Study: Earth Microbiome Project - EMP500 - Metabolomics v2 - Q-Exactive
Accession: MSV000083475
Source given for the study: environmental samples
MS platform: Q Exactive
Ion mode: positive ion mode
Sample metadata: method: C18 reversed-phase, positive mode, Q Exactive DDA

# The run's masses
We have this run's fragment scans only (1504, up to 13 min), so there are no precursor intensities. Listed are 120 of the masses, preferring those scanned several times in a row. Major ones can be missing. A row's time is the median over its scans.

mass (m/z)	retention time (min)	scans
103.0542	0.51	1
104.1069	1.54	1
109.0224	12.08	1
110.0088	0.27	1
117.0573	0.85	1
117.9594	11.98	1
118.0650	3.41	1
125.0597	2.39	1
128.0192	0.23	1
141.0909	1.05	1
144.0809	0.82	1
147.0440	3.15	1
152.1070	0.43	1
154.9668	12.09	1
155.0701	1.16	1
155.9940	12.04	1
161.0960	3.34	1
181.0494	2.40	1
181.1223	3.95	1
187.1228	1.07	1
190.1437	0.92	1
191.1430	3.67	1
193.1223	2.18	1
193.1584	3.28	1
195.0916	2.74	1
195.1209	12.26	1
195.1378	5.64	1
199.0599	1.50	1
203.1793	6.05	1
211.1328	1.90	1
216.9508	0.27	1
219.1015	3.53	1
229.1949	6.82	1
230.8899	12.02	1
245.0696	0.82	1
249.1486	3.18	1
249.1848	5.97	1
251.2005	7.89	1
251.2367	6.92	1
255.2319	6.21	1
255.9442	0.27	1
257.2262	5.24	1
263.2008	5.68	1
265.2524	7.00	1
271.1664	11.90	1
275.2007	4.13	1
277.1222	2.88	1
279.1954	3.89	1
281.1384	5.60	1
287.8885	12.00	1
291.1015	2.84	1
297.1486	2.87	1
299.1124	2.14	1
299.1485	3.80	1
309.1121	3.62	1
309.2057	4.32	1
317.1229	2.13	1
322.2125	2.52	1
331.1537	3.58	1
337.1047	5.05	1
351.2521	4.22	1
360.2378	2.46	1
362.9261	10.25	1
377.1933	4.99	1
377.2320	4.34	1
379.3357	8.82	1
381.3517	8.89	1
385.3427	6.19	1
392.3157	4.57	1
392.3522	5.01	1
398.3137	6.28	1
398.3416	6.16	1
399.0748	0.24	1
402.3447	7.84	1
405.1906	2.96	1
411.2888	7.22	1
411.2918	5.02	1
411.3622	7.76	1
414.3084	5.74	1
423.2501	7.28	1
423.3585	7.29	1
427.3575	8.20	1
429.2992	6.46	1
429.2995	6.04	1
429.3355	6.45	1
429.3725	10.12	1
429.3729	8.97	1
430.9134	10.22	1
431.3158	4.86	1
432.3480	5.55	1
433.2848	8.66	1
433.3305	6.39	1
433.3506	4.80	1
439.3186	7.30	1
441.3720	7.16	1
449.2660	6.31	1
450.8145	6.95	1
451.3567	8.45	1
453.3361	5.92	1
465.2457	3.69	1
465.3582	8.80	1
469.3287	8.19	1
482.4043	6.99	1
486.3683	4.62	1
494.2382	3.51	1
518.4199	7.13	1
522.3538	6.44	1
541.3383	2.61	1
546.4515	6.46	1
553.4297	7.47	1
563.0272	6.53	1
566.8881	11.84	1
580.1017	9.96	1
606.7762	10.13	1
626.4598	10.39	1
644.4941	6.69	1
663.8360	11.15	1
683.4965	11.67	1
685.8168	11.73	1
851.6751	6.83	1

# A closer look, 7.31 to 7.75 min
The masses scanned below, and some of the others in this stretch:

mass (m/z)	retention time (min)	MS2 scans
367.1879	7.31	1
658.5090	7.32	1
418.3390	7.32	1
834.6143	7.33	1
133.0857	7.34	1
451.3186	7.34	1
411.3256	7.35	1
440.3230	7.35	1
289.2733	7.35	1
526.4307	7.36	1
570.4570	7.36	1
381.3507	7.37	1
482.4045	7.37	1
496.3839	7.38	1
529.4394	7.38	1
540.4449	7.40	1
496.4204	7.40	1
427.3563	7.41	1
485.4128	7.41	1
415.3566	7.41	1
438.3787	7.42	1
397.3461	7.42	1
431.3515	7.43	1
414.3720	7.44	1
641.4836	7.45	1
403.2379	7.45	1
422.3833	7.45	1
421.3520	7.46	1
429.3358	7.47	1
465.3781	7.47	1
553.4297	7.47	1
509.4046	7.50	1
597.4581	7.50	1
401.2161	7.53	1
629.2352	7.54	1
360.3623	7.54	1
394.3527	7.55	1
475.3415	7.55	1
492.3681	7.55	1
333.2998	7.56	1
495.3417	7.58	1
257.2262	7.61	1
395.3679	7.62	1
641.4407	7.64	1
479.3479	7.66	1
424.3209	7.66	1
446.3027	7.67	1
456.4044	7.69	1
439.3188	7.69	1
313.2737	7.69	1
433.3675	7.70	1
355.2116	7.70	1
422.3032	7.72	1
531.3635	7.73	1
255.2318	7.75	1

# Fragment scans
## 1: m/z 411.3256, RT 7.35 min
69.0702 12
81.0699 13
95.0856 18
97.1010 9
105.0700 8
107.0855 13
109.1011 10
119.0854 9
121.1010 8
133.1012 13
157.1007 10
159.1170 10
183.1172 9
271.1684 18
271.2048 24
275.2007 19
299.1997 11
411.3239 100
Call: Ion formula C28H43O2+; adduct and structure open.
Fragment ions:
- 69.0702: C5H9+
- 81.0699: C6H9+
- 95.0856: C7H11+
- 97.1010: C7H13+
- 105.0700: C8H9+
- 107.0855: C8H11+
- 109.1011: C8H13+
- 119.0854: C9H11+
- 157.1007: C12H13+
- 159.1170: C12H15+
- 183.1172: C14H15+
- 271.1684: C18H23O2+ (C10H20 lost)
- 271.2048: C19H27O+ (C9H16O lost)
- 275.2007: C18H27O2+ (C10H16 lost)
- 299.1997: C20H27O2+ (C8H16 lost)
- 411.3239: C28H43O2+ precursor

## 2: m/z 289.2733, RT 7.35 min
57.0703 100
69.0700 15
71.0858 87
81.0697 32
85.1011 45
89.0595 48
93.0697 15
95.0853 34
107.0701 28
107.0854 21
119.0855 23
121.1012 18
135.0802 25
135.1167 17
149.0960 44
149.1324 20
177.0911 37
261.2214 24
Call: C17H37O3+; most likely C17H36O3 as [M+H]+. No structure assigned.
Fragment ions:
- 57.0703: C4H9+
- 69.0700: C5H9+
- 71.0858: C5H11+
- 81.0697: C6H9+
- 85.1011: C6H13+
- 93.0697: C7H9+
- 95.0853: C7H11+
- 107.0701: C4H11O3+ (C13H26 lost)
- 107.0854: C8H11+
- 135.1167: C10H15+
- 149.1324: C11H17+

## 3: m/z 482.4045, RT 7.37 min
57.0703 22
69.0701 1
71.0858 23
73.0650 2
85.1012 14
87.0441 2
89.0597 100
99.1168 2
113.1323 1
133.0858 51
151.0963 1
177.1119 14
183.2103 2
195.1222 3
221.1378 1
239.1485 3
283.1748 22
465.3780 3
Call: C25H56NO7+; most likely C25H52O7 as [M+NH4]+. No structure assigned. Class: Organooxygen compounds.
Fragment ions:
- 57.0703: C4H9+
- 71.0858: C5H11+
- 85.1012: C6H13+
- 283.1748: C12H27O7+ (C13H29N lost)

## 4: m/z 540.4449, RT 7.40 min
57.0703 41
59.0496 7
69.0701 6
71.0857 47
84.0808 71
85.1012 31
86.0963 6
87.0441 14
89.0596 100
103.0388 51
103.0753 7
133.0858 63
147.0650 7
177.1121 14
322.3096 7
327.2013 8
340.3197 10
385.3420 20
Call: Ion formula C28H62NO8+; adduct and structure open. Class: Organooxygen compounds.
Fragment ions:
- 57.0703: C4H9+
- 59.0496: C3H7O+
- 69.0701: C5H9+
- 71.0857: C5H11+
- 85.1012: C6H13+
- 87.0441: C4H7O2+
- 103.0388: C4H7O3+
- 103.0753: C5H11O2+
- 147.0650: C6H11O4+
- 327.2013: C14H31O8+

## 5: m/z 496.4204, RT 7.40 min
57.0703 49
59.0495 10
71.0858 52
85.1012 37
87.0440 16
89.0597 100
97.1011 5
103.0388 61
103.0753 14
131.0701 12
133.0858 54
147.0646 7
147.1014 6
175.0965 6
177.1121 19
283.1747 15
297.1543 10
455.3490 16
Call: C26H58NO7+; most likely C26H54O7 as [M+NH4]+. No structure assigned. Class: Organooxygen compounds.
Fragment ions:
- 57.0703: C4H9+
- 59.0495: C3H7O+
- 71.0858: C5H11+
- 85.1012: C6H13+
- 87.0440: C4H7O2+
- 97.1011: C7H13+
- 103.0388: C4H7O3+
- 103.0753: C5H11O2+
- 131.0701: C6H11O3+
- 147.0646: C6H11O4+
- 147.1014: C7H15O3+
- 175.0965: C8H15O4+
- 283.1747: C12H27O7+
Chance of each structure for C26H54O7 [M+NH4]+:
- 3,6,9,12,15,18-Hexaoxadotriacontan-1-ol, CCCCCCCCCCCCCCOCCOCCOCCOCCOCCOCCO: 48%
- none of these: 52%

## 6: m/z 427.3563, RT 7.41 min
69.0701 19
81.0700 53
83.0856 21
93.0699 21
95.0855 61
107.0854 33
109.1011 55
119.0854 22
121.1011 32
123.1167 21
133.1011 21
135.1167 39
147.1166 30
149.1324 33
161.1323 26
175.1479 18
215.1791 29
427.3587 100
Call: Ion formula C29H47O2+; adduct and structure open. Class: Prenol lipids.
Fragment ions:
- 69.0701: C5H9+
- 81.0700: C6H9+
- 83.0856: C6H11+
- 93.0699: C7H9+
- 95.0855: C7H11+
- 107.0854: C8H11+
- 109.1011: C8H13+
- 119.0854: C9H11+
- 123.1167: C9H15+
- 135.1167: C10H15+
- 147.1166: C11H15+
- 149.1324: C11H17+
- 161.1323: C12H17+
- 175.1479: C13H19+
- 215.1791: C16H23+
- 427.3587: C29H47O2+ precursor

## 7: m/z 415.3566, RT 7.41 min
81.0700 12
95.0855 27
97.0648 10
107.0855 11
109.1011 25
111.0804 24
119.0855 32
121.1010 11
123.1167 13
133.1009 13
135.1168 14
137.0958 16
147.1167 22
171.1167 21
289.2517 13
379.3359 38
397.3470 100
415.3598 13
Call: C28H47O2+; most likely C28H46O2 as [M+H]+. No structure assigned. Class: Steroids and steroid derivatives.
Fragment ions:
- 81.0700: C6H9+
- 95.0855: C7H11+
- 97.0648: C6H9O+
- 107.0855: C8H11+
- 109.1011: C8H13+
- 111.0804: C7H11O+
- 119.0855: C9H11+
- 123.1167: C9H15+
- 135.1168: C10H15+
- 137.0958: C9H13O+
- 147.1167: C11H15+
- 171.1167: C13H15+
- 289.2517: C20H33O+ (C8H14O lost)
- 379.3359: C28H43+ (2 H2O lost)
- 397.3470: C28H45O+ (H2O lost)
- 415.3598: C28H47O2+ precursor

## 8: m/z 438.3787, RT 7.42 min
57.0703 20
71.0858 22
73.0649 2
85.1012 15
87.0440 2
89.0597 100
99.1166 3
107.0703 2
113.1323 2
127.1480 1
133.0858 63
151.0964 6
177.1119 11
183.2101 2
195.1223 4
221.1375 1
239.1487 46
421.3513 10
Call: C23H52NO6+; most likely C23H48O6 as [M+NH4]+. No structure assigned. Class: Organooxygen compounds.
Fragment ions:
- 57.0703: C4H9+
- 71.0858: C5H11+
- 85.1012: C6H13+
- 151.0964: C6H15O4+
- 195.1223: C8H19O5+
- 239.1487: C10H23O6+ (C13H29N lost)
- 421.3513: C23H49O6+ (NH3 lost)

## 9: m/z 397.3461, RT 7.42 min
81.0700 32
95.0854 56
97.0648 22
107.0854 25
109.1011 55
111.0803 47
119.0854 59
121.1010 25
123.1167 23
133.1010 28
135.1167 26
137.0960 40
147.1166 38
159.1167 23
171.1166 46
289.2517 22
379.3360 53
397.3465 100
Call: Comes out with scan 7, and together they fit one molecule, C28H46O2, as [M+H]+ there and [M+H-H2O]+ here. That would make the ion C28H45O+.
Fragment ions:
- 81.0700: C6H9+
- 95.0854: C7H11+
- 97.0648: C6H9O+
- 107.0854: C8H11+
- 109.1011: C8H13+
- 111.0803: C7H11O+
- 119.0854: C9H11+
- 123.1167: C9H15+
- 135.1167: C10H15+
- 137.0960: C9H13O+
- 147.1166: C11H15+
- 159.1167: C12H15+
- 171.1166: C13H15+
- 289.2517: C20H33O+ (C8H12 lost)
- 379.3360: C28H43+ (H2O lost)
- 397.3465: C28H45O+ precursor

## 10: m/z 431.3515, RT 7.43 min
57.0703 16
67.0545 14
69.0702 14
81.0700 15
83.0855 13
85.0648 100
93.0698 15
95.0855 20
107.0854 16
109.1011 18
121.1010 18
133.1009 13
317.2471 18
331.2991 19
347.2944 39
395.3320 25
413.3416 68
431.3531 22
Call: Ion formula C28H47O3+; adduct and structure open.
Fragment ions:
- 57.0703: C4H9+
- 67.0545: C5H7+
- 69.0702: C5H9+
- 81.0700: C6H9+
- 83.0855: C6H11+
- 85.0648: C5H9O+
- 93.0698: C7H9+
- 95.0855: C7H11+
- 107.0854: C8H11+
- 109.1011: C8H13+
- 317.2471: C21H33O2+ (C7H14O lost)
- 331.2991: C23H39O+ (C5H8O2 lost)
- 347.2944: C23H39O2+ (C5H8O lost)
- 395.3320: C28H43O+ (2 H2O lost)
- 413.3416: C28H45O2+ (H2O lost)
- 431.3531: C28H47O3+ precursor

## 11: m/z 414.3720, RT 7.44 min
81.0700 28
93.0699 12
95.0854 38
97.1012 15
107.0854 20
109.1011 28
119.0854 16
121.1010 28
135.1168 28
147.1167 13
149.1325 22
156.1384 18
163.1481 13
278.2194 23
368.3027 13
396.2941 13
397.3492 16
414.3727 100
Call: Ion formula probably C28H48NO+. The call may need more than this one scan.
Fragment ions:
- 81.0700: C6H9+
- 93.0699: C7H9+
- 95.0854: C7H11+
- 97.1012: C7H13+
- 107.0854: C8H11+
- 109.1011: C8H13+
- 119.0854: C9H11+
- 135.1168: C10H15+
- 147.1167: C11H15+
- 149.1325: C11H17+
- 156.1384: C9H18NO+
- 163.1481: C12H19+
- 414.3727: C28H48NO+ precursor
Chance of each structure for C28H47NO [M+H]+:
- CCC=CCC=CCC=CCC=CCC=CCCCC(=O)N(CCCC)CCCC (in silico): 7%
- CCC=CCC=CCC=CCC=CCC=CCCCC(=O)NCCCCCCCC (in silico): 3%
- none of these: 90%

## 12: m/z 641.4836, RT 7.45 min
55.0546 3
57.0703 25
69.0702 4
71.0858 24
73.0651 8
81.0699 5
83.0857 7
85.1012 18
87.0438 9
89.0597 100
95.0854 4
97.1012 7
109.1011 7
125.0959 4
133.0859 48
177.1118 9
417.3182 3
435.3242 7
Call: C33H69O11+; most likely C33H68O11 as [M+H]+. No structure assigned. Class: Organooxygen compounds.
Fragment ions:
- 57.0703: C4H9+
- 71.0858: C5H11+
- 73.0651: C4H9O+
- 81.0699: C6H9+
- 83.0857: C6H11+
- 85.1012: C6H13+
- 87.0438: C4H7O2+
- 89.0597: C4H9O2+
- 95.0854: C7H11+
- 97.1012: C7H13+
- 109.1011: C8H13+
- 177.1118: C8H17O4+

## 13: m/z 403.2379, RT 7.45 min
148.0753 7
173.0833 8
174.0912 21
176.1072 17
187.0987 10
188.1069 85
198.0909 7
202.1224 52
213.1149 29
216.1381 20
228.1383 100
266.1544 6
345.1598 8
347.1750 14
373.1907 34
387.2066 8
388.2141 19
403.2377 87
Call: Ion formula probably C26H31N2O2+.
Fragment ions:
- 148.0753: C9H10NO+
- 174.0912: C11H12NO+
- 176.1072: C11H14NO+
- 188.1069: C12H14NO+
- 198.0909: C13H12NO+
- 202.1224: C13H16NO+
- 213.1149: C14H15NO+•
- 216.1381: C14H18NO+ (C12H13NO lost)
- 228.1383: C15H18NO+ (C11H13NO lost)
- 266.1544: C18H20NO+ (C8H11NO lost)
- 345.1598: C22H21N2O2+ (C4H10 lost)
- 347.1750: C22H23N2O2+ (C4H8 lost)
- 373.1907: C24H25N2O2+ (C2H6 lost)
- 387.2066: C25H27N2O2+ (CH4 lost)
- 388.2141: C25H28N2O2+•
- 403.2377: C26H31N2O2+ precursor

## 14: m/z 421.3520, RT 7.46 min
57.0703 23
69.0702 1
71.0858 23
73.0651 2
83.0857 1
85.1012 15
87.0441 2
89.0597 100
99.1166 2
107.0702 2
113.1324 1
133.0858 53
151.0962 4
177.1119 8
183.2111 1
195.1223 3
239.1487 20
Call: Elutes with scan 8, and together they fit one molecule, C23H48O6, as [M+NH4]+ there and [M+H]+ here. So this ion is probably C23H49O6+.
Fragment ions:
- 57.0703: C4H9+
- 71.0858: C5H11+
- 85.1012: C6H13+
- 151.0962: C6H15O4+
- 239.1487: C10H23O6+ (C13H26 lost)
Chance of each structure for C23H48O6 [M+H]+:
- 2-[2-[2-[2-(2-tridecoxyethoxy)ethoxy]ethoxy]ethoxy]ethanol, CCCCCCCCCCCCCOCCOCCOCCOCCOCCO: 48%
- none of these: 52%

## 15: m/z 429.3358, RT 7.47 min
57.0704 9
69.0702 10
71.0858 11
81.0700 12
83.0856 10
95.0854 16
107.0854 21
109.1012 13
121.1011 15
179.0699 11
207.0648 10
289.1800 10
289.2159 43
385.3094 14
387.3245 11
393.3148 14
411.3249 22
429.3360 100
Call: Ion formula C28H45O3+; adduct and structure open.
Fragment ions:
- 57.0704: C4H9+
- 69.0702: C5H9+
- 71.0858: C5H11+
- 81.0700: C6H9+
- 83.0856: C6H11+
- 95.0854: C7H11+
- 107.0854: C8H11+
- 109.1012: C8H13+
- 179.0699: C10H11O3+
- 289.1800: C18H25O3+ (C10H20 lost)
- 289.2159: C19H29O2+ (C9H16O lost)
- 385.3094: C26H41O2+ (C2H4O lost)
- 387.3245: C26H43O2+ (C2H2O lost)
- 393.3148: C28H41O+ (2 H2O lost)
- 411.3249: C28H43O2+ (H2O lost)
- 429.3360: C28H45O3+ precursor

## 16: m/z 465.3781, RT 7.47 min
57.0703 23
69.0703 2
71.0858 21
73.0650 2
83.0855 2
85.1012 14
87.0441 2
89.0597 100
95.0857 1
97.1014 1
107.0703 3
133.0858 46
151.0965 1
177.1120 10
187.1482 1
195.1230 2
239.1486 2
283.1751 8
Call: C25H53O7+; most likely C25H52O7 as [M+H]+. No structure assigned. Class: Organooxygen compounds.
Fragment ions:
- 57.0703: C4H9+
- 71.0858: C5H11+
- 85.1012: C6H13+
- 283.1751: C12H27O7+ (C13H26 lost)

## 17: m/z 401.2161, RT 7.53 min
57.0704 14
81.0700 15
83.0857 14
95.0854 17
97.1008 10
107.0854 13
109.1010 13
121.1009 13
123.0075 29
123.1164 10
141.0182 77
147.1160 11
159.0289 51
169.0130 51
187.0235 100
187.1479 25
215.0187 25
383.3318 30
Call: C20H33O8+; most likely C20H32O8 as [M+H]+. No structure assigned. Class: Carboxylic acids and derivatives.
Fragment ions:
- 57.0704: C4H9+
- 81.0700: C6H9+
- 83.0857: C6H11+
- 95.0854: C7H11+
- 97.1008: C7H13+
- 107.0854: C8H11+
- 109.1010: C8H13+
- 123.1164: C9H15+
- 141.0182: C6H5O4+
- 147.1160: C11H15+
- 159.0289: C6H7O5+
- 169.0130: C7H5O5+
- 187.0235: C7H7O6+
- 187.1479: C14H19+
- 215.0187: C8H7O7+ (C12H26O lost)
Chance of each structure for C20H32O8 [M+H]+:
- CC(C)(C)OC(=O)CC1(C(=O)OC(C)(C)C)OC(=O)CC1C(=O)OC(C)(C)C: 6%
- CCCCOC(=O)CC(C(=O)OCCCC)=C(CC(=O)O)C(=O)OCCCC (in silico): 5%
- none of these: 89%

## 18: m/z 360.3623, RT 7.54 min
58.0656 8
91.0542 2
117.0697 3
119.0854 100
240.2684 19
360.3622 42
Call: Ion formula C25H46N+; adduct and structure open.
Fragment ions:
- 58.0656: C3H8N+
- 119.0854: C9H11+
- 240.2684: C16H34N+ (C9H12 lost)
- 360.3622: C25H46N+ precursor

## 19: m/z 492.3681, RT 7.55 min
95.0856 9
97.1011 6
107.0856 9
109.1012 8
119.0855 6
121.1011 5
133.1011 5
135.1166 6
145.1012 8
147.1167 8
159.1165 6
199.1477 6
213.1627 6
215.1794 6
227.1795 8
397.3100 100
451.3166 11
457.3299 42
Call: Ion formula C29H50NO5+; adduct and structure open. Class: Steroids and steroid derivatives.
Fragment ions:
- 95.0856: C7H11+
- 97.1011: C7H13+
- 107.0856: C8H11+
- 109.1012: C8H13+
- 119.0855: C9H11+
- 135.1166: C10H15+
- 145.1012: C11H13+
- 147.1167: C11H15+
- 159.1165: C12H15+
- 199.1477: C15H19+
- 215.1794: C16H23+
- 227.1795: C17H23+
- 397.3100: C27H41O2+
- 457.3299: C29H45O4+ (H2O + NH3 lost)

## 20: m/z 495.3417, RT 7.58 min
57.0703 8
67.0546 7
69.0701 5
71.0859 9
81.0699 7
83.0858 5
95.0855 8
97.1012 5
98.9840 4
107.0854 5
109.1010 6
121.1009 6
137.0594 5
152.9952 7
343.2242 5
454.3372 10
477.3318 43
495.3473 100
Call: Losses from the precursor: H2O to 477.3318. Tentative formulas, best first: C27H47N2O6+ 0.83. The first would be C27H46N2O6 as [M+H]+. Under C27H47N2O6+: peaks explained: 477.3318 C27H45N2O5+, 137.0594 C8H9O2+, 109.1010 C8H13+, 107.0854 C8H11+, 97.1012 C7H13+, 95.0855 C7H11+, 83.0858 C6H11+, 81.0699 C6H9+, 71.0859 C5H11+, 69.0701 C5H9+, 67.0546 C5H7+, 57.0703 C4H9+.

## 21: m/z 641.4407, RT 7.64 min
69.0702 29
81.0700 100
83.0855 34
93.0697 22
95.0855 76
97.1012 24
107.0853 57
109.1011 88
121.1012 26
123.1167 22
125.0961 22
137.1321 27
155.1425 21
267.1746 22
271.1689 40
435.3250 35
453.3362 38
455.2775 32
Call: Ion formula C39H61O7+; adduct and structure open.
Fragment ions:
- 69.0702: C5H9+
- 81.0700: C6H9+
- 83.0855: C6H11+
- 93.0697: C7H9+
- 95.0855: C7H11+
- 97.1012: C7H13+
- 107.0853: C8H11+
- 109.1011: C8H13+
- 123.1167: C9H15+
- 125.0961: C8H13O+
- 137.1321: C10H17+
- 155.1425: C10H19O+
- 267.1746: C19H23O+
- 271.1689: C18H23O2+
- 435.3250: C30H43O2+
- 453.3362: C30H45O3+ (C9H16O4 lost)
- 455.2775: C28H39O5+ (C11H22O2 lost)

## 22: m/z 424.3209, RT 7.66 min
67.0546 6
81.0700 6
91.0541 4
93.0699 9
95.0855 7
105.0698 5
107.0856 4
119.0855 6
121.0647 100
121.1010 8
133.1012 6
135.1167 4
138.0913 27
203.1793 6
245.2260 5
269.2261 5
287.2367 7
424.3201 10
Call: Ion formula C28H42NO2+; adduct and structure open. Class: Phenols.
Fragment ions:
- 67.0546: C5H7+
- 81.0700: C6H9+
- 91.0541: C7H7+
- 93.0699: C7H9+
- 95.0855: C7H11+
- 105.0698: C8H9+
- 107.0856: C8H11+
- 119.0855: C9H11+
- 121.0647: C8H9O+
- 138.0913: C8H12NO+
- 203.1793: C15H23+
- 245.2260: C18H29+ (C10H13NO2 lost)
- 269.2261: C20H29+ (C8H13NO2 lost)
- 287.2367: C20H31O+ (C8H11NO lost)
- 424.3201: C28H42NO2+ precursor

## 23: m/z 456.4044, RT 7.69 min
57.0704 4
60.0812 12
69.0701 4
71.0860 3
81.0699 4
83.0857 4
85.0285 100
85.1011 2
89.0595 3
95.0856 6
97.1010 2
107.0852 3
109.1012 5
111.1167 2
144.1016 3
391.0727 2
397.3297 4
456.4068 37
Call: CAR 20:0, C27H53NO4, [M+H]+; acylcarnitine by its class-specific fragments. The spectrum gives chain length, not branching or attachment site.
Fragment ions:
- 57.0704: C4H9+
- 60.0812: C3H10N+
- 85.0285: C4H5O2+
- 95.0856: C7H11+
- 109.1012: C8H13+
- 456.4068: C27H54NO4+ precursor

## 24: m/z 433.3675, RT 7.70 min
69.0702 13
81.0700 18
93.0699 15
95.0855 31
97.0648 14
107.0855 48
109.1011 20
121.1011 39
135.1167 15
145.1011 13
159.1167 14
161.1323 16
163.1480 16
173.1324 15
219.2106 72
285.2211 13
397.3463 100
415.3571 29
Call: Ion formula C28H49O3+; adduct and structure open.
Fragment ions:
- 69.0702: C5H9+
- 81.0700: C6H9+
- 93.0699: C7H9+
- 95.0855: C7H11+
- 97.0648: C6H9O+
- 107.0855: C8H11+
- 109.1011: C8H13+
- 135.1167: C10H15+
- 145.1011: C11H13+
- 159.1167: C12H15+
- 161.1323: C12H17+
- 163.1480: C12H19+
- 173.1324: C13H17+
- 219.2106: C16H27+
- 397.3463: C28H45O+ (2 H2O lost)
- 415.3571: C28H47O2+ (H2O lost)

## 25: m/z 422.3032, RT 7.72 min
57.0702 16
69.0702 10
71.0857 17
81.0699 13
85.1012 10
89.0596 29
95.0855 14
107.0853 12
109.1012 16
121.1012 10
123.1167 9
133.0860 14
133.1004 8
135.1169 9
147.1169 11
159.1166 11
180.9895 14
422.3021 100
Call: Ion formula probably C26H41NNaO2+. This ion alone may not settle the call.
Fragment ions:
- 57.0702: C4H9+
- 69.0702: C5H9+
- 71.0857: C5H11+
- 81.0699: C6H9+
- 85.1012: C6H13+
- 95.0855: C7H11+
- 107.0853: C8H11+
- 109.1012: C8H13+
- 123.1167: C9H15+
- 135.1169: C10H15+
- 147.1169: C11H15+
- 159.1166: C12H15+
- 422.3021: C26H41NNaO2+ precursor

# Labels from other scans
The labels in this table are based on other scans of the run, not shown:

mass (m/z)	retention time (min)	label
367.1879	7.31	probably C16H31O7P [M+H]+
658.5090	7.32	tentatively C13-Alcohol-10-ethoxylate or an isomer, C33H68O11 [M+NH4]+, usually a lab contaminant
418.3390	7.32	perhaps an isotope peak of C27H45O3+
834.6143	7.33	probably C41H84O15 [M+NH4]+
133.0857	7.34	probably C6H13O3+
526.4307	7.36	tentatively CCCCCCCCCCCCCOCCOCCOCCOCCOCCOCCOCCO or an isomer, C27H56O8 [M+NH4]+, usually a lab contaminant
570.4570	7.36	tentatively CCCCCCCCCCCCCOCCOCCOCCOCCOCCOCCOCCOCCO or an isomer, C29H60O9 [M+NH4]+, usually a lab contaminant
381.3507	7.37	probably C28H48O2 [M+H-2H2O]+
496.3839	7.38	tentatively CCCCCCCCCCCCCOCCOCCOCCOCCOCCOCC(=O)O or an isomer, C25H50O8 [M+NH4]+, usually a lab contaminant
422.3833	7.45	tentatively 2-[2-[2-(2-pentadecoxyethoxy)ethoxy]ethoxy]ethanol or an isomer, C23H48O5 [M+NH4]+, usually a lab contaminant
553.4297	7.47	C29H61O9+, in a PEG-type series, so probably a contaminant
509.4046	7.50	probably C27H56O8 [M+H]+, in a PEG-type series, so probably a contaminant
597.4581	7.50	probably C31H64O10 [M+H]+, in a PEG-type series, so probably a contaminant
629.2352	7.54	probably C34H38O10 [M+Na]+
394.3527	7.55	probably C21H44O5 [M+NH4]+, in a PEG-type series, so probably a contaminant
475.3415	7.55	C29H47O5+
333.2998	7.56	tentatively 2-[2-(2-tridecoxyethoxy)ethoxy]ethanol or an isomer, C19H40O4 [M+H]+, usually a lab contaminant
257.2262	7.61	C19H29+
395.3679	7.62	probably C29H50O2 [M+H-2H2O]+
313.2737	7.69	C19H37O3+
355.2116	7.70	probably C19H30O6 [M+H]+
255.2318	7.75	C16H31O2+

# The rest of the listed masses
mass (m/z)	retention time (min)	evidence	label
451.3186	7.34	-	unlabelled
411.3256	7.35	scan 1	C28H43O2+
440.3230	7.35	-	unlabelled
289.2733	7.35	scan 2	probably C17H36O3 [M+H]+, in a PEG-type series, so probably a contaminant
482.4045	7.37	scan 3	probably C25H52O7 [M+NH4]+, in a PEG-type series, so probably a contaminant
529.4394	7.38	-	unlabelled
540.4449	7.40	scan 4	C28H62NO8+
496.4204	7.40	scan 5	probably C26H54O7 [M+NH4]+
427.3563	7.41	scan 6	C29H47O2+
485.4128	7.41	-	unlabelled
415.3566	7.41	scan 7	probably C28H46O2 [M+H]+
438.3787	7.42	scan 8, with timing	probably [M+NH4]+ of the molecule that gives 421.3520 (C23H48O6), in a PEG-type series, so probably a contaminant
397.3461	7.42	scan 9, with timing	probably [M+H-H2O]+ of the molecule that gives 415.3566 (C28H46O2)
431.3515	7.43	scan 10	C28H47O3+
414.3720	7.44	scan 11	tentatively C28H48NO+
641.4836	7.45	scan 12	probably C33H68O11 [M+H]+, in a PEG-type series, so probably a contaminant
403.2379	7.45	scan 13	tentatively C26H31N2O2+
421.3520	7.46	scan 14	probably C23H48O6 [M+H]+, in a PEG-type series, so probably a contaminant
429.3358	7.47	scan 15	C28H45O3+
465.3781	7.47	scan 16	probably C25H52O7 [M+H]+, in a PEG-type series, so probably a contaminant
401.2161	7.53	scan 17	probably C20H32O8 [M+H]+
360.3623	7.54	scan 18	C25H46N+
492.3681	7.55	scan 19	C29H50NO5+
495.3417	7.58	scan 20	unlabelled
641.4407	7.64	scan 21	C39H61O7+
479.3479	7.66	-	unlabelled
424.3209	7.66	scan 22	C28H42NO2+
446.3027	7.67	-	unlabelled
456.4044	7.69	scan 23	CAR 20:0, C27H53NO4 [M+H]+
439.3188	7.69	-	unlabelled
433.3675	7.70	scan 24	C28H49O3+
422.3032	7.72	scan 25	tentatively C26H41NNaO2+
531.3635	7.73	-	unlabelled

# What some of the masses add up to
- At 7.41 min, 2 masses probably come from one molecule, C28H46O2: 415.3566 [M+H]+ and 397.3461 [M+H-H2O]+.
- At 7.46 min, 2 masses probably come from one molecule, C23H48O6, in a PEG-type series, so probably a contaminant: 421.3520 [M+H]+ and 438.3787 [M+NH4]+.